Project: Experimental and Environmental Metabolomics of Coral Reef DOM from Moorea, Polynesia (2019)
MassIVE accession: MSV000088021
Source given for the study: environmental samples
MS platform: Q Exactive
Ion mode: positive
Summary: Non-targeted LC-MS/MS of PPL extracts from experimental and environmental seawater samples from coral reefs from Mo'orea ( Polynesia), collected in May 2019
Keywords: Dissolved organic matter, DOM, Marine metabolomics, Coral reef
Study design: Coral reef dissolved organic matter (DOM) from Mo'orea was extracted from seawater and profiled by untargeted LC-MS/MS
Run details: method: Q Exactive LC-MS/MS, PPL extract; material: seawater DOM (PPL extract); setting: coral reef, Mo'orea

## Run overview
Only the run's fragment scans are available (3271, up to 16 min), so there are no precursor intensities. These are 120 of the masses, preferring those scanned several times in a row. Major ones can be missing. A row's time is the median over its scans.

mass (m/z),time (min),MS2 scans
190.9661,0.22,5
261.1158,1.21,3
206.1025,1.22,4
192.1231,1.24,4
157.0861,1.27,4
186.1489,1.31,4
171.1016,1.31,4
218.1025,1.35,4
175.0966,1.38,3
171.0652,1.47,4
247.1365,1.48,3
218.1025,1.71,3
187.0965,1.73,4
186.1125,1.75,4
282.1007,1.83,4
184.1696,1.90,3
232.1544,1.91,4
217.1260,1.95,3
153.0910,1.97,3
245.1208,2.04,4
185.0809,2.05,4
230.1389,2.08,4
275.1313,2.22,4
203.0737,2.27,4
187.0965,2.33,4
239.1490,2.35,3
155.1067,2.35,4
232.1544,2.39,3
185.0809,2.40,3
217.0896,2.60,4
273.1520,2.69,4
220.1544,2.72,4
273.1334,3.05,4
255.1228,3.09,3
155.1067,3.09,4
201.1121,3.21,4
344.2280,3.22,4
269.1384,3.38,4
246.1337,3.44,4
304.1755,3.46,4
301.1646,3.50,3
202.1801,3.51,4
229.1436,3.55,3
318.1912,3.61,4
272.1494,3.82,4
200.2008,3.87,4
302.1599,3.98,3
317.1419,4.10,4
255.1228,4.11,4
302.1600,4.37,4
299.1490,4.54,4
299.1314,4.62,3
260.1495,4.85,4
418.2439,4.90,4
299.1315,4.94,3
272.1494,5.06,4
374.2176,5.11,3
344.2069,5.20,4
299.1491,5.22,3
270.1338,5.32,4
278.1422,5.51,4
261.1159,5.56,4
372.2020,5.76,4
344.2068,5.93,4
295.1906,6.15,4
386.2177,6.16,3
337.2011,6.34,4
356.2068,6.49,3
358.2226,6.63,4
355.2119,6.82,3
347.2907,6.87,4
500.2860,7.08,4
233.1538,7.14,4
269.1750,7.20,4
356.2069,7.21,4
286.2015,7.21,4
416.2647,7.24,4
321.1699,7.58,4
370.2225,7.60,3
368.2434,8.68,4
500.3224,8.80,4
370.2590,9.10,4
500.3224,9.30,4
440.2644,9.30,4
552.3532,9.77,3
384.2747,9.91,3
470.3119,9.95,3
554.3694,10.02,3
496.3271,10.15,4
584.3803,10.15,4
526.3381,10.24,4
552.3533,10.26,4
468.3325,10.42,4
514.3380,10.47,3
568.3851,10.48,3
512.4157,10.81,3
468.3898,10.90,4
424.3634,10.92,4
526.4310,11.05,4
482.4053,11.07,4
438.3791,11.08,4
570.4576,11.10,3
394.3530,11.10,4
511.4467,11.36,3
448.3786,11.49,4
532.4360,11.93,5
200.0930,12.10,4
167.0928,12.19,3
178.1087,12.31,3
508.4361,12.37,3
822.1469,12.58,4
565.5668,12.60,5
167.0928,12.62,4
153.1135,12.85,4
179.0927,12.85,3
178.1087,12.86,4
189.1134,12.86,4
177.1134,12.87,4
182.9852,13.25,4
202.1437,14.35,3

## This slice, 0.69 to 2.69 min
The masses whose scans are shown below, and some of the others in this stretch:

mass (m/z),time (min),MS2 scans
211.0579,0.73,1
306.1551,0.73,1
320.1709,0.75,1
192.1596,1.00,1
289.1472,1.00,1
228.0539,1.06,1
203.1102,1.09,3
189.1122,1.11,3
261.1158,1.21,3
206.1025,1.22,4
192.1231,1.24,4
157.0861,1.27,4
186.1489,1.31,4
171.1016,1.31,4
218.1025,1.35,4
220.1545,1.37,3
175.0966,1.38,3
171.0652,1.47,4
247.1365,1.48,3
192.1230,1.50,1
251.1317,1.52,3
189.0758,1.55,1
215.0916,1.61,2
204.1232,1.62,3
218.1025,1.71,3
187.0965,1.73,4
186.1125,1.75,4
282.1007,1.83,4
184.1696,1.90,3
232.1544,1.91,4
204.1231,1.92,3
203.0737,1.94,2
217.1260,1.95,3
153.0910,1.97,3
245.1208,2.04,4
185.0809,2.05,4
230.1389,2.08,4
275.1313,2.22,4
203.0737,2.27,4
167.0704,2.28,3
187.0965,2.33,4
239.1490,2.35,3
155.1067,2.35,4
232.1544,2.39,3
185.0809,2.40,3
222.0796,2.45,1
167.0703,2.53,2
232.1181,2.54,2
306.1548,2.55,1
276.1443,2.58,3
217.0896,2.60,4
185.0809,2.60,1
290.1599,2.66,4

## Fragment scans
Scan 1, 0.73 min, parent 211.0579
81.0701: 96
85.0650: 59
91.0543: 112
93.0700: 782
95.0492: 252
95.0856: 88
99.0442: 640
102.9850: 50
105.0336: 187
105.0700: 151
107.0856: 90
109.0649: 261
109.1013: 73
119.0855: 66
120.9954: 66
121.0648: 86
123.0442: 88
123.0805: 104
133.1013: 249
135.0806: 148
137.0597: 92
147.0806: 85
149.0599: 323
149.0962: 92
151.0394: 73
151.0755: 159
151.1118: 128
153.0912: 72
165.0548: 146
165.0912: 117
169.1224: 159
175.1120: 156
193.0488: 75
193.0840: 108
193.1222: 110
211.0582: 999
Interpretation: Likely formula C8H12O5 ([M+Na]+, ion C8H12NaO5+). This ion alone may not settle the call. Estimated probability 0.91.

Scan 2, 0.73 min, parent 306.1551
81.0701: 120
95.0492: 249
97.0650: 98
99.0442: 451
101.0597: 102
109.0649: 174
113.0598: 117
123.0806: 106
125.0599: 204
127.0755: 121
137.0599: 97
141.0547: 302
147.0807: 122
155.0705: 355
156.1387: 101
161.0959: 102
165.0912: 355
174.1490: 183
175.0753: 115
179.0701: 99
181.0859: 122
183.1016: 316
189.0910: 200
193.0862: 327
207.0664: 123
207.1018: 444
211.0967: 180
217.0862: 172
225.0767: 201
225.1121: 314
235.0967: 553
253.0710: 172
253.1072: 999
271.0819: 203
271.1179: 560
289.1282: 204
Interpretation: The ion is C13H24NO7+. Estimated probability 1.00.

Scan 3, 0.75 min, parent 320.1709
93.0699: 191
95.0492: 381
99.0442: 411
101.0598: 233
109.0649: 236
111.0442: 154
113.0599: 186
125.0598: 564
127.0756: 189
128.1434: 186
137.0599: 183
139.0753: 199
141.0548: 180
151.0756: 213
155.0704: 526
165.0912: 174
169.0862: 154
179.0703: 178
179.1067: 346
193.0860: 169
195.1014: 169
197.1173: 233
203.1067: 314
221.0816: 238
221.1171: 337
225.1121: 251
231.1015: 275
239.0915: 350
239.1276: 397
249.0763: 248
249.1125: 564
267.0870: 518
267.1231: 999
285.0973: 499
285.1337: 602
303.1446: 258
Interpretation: Likely formula C14H22O7 ([M+NH4]+, ion C14H26NO7+). Estimated probability 0.96.

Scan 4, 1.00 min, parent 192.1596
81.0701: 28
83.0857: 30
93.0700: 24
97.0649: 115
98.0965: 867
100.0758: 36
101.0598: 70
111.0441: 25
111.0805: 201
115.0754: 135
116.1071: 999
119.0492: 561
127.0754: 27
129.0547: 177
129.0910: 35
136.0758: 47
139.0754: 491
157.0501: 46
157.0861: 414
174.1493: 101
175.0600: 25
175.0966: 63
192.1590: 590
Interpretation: Likely formula C9H21NO3 ([M+H]+, ion C9H22NO3+). Estimated probability 0.91.

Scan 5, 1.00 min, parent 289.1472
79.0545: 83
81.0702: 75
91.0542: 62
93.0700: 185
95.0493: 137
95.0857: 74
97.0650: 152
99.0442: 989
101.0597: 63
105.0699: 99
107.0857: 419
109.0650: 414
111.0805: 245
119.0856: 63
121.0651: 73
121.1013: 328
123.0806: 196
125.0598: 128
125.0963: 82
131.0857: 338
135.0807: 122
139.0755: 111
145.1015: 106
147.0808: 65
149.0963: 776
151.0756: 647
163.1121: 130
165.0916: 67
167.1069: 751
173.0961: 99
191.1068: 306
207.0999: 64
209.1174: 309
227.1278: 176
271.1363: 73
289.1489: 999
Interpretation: By mass alone: 131.0857 C10H11+, 111.0805 C7H11O+, 109.0650 C7H9O+, 107.0857 C8H11+, 99.0442 C5H7O2+. Candidate ion formulas, none certain: C14H25O4S+, score 0.88. The first would be C14H24O4S as [M+H]+. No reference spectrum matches.

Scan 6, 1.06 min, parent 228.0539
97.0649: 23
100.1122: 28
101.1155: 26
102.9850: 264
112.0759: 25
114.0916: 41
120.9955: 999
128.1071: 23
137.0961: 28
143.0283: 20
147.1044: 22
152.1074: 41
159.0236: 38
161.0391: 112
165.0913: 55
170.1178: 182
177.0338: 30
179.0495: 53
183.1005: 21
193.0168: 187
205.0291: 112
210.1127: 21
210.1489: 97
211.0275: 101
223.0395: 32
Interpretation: Likely formula C6H10O6S ([M+NH4]+, ion C6H14NO6S+). Estimated probability 0.99.

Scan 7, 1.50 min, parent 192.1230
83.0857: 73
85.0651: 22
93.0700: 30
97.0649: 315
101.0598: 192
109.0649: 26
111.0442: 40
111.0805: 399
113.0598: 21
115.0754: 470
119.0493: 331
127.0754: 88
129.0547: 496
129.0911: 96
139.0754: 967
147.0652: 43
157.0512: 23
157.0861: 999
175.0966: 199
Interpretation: The ion is C8H18NO4+. Estimated probability 1.00.

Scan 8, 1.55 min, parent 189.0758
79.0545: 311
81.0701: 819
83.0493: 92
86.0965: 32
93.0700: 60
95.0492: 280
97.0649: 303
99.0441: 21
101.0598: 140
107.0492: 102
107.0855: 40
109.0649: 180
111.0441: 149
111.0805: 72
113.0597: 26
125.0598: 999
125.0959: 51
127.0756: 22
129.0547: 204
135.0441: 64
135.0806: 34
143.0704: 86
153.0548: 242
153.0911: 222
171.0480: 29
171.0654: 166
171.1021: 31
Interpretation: Likely formula C8H12O5 ([M+H]+, ion C8H13O5+). Estimated probability 0.72.

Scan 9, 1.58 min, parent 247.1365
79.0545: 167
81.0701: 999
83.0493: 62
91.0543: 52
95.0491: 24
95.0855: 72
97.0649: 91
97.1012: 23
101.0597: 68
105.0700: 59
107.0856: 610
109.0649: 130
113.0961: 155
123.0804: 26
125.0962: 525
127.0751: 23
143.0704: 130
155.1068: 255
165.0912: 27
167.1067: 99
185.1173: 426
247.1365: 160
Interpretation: Level 4: C12H23O3S+.

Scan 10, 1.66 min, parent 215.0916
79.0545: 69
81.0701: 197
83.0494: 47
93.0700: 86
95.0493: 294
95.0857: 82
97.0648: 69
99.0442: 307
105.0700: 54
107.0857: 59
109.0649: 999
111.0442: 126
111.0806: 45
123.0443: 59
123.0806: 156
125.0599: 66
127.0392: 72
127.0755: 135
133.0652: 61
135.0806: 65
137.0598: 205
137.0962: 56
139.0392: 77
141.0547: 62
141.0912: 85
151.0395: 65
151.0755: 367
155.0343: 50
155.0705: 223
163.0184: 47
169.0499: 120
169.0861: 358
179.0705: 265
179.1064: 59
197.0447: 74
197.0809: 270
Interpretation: The ion is C10H15O5+. Estimated probability 1.00.

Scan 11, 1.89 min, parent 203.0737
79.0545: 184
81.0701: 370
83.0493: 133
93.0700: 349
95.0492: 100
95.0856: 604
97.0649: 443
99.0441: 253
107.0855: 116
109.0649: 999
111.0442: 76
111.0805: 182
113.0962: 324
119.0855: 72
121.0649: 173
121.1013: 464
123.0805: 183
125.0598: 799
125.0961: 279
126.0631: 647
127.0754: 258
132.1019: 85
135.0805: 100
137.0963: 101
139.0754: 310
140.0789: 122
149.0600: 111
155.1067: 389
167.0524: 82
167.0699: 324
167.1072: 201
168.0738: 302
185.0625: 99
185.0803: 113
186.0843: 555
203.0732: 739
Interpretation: The ion is C9H15O3S+. This ion alone may not settle the call. Estimated probability 0.91.

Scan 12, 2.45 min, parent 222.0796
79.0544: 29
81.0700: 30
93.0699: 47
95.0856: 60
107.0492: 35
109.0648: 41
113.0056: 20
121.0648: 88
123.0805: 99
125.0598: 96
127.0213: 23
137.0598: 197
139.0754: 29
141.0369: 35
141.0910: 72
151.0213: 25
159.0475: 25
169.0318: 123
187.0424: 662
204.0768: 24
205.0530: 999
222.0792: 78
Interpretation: Level 3: related to the [M+NH4]+ ion of a known compound, CC12CCC(C(S(=O)(=O)O)C1=O)C2(C)C, with -C2H4 (-28.0313 Da). Likely C8H12O4S, observed as [M+NH4]+. The formula is firmer than the structure.

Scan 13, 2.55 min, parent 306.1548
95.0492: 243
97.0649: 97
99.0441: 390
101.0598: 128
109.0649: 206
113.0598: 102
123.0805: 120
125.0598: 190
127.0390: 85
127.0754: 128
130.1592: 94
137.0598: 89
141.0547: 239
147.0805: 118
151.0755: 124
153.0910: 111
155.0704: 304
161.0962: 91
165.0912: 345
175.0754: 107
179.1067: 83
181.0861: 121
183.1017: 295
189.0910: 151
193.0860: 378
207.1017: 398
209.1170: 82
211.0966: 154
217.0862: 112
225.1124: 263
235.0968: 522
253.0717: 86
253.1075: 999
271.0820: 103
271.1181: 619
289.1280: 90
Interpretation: The ion is C13H24NO7+. Estimated probability 1.00.

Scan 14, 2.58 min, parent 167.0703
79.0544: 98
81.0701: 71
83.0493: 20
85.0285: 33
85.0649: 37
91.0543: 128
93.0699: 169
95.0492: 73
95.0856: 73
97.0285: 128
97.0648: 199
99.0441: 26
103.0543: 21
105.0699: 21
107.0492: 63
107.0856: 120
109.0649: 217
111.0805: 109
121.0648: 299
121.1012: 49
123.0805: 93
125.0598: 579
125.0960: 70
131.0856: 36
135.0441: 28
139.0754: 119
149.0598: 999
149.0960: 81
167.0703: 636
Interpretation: The ion is C9H11O3+. Estimated probability 1.00.

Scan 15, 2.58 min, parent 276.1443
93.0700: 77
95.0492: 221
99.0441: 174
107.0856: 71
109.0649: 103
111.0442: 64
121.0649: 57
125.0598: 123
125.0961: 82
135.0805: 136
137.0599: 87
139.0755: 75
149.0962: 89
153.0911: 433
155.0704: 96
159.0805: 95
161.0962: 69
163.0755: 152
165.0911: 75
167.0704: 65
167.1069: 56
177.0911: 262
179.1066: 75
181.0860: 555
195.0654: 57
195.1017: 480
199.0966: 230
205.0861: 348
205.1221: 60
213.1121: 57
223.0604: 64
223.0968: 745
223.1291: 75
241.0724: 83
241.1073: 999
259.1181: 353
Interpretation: The ion is C12H22NO6+. Estimated probability 1.00.

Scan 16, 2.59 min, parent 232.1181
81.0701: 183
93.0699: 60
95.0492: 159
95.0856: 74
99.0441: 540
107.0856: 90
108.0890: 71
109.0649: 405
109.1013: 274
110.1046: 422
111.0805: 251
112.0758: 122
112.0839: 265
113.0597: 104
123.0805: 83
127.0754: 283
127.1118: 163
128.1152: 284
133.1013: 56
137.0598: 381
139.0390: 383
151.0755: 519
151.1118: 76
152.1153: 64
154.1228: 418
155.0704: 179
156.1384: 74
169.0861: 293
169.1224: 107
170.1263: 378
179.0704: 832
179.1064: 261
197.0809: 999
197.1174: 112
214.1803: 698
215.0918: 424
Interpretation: The ion is C10H18NO5+. Estimated probability 1.00.

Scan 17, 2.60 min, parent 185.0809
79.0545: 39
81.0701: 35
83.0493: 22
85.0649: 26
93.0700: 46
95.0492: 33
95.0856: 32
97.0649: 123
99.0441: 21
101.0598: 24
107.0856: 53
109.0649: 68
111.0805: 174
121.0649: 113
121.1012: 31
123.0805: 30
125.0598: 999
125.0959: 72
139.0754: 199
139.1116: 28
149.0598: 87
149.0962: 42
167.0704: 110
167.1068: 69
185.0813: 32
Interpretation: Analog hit: Hydroxyphenyllactic acid | O=C(O)C(O)Cc1ccc(O)cc1 | [M+H]+ | delta +2.0157 | +H2. So [M+H]+ of C9H12O4. Treat the relationship as a lead only.

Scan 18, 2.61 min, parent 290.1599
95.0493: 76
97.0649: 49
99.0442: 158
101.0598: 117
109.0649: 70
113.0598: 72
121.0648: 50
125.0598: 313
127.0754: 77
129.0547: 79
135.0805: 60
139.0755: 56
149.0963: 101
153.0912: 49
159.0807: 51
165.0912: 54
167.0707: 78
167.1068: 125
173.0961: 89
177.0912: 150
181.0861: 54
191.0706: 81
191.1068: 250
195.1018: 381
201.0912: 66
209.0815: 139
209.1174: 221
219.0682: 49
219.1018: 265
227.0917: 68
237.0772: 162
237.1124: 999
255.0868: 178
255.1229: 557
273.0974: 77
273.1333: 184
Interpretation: Likely formula C13H20O6 ([M+NH4]+, ion C13H24NO6+). Estimated probability 1.00.

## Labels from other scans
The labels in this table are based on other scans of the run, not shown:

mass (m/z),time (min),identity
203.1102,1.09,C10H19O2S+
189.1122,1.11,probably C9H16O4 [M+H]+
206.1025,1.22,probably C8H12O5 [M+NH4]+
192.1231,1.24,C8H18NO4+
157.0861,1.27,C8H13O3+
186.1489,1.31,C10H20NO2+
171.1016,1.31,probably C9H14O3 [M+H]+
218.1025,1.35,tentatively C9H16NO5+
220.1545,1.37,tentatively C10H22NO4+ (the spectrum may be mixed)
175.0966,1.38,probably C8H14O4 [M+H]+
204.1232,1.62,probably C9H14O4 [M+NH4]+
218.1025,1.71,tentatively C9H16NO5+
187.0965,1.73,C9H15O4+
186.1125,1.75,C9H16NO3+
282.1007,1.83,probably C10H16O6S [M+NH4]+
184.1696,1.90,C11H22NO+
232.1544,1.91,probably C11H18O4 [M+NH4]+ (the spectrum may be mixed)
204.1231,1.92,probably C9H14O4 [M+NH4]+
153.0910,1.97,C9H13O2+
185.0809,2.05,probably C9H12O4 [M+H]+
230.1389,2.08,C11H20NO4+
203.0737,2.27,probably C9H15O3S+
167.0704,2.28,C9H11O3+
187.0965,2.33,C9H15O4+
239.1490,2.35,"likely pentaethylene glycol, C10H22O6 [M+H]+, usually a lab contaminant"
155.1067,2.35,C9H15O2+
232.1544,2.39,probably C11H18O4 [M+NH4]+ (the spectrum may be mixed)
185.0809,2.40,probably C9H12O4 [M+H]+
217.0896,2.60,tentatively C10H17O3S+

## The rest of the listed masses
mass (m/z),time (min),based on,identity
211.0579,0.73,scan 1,probably C8H12O5 [M+Na]+
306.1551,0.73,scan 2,C13H24NO7+
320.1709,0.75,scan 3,probably C14H22O7 [M+NH4]+
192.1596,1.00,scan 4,probably C9H21NO3 [M+H]+
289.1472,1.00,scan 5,unknown
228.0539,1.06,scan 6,probably C6H10O6S [M+NH4]+
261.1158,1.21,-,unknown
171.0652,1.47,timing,probably [M+H-H2O]+ of the molecule that gives 189.0758 (C8H12O5)
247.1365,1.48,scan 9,C12H23O3S+
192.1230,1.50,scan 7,C8H18NO4+
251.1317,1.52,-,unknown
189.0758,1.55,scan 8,probably C8H12O5 [M+H]+
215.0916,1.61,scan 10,C10H15O5+
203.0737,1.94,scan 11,probably C9H15O3S+
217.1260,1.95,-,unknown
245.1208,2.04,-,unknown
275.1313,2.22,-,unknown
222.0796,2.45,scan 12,probably C8H12O4S [M+NH4]+
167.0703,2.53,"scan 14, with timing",probably [M+H-H2O]+ of the molecule that gives 185.0809 (C9H12O4)
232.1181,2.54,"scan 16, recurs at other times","C10H18NO5+ (perhaps background, or a peak's tail)"
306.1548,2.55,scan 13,C13H24NO7+
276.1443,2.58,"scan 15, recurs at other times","C12H22NO6+ (perhaps background, or a peak's tail)"
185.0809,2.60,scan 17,probably C9H12O4 [M+H]+
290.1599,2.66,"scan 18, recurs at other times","probably C13H20O6 [M+NH4]+ (perhaps background, or a peak's tail)"

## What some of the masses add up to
- At 1.55 min, 2 masses probably come from one molecule, C8H12O5: 189.0758 [M+H]+ and 171.0652 [M+H-H2O]+.
- At 2.60 min, 2 masses probably come from one molecule, C9H12O4: 185.0809 [M+H]+ and 167.0703 [M+H-H2O]+.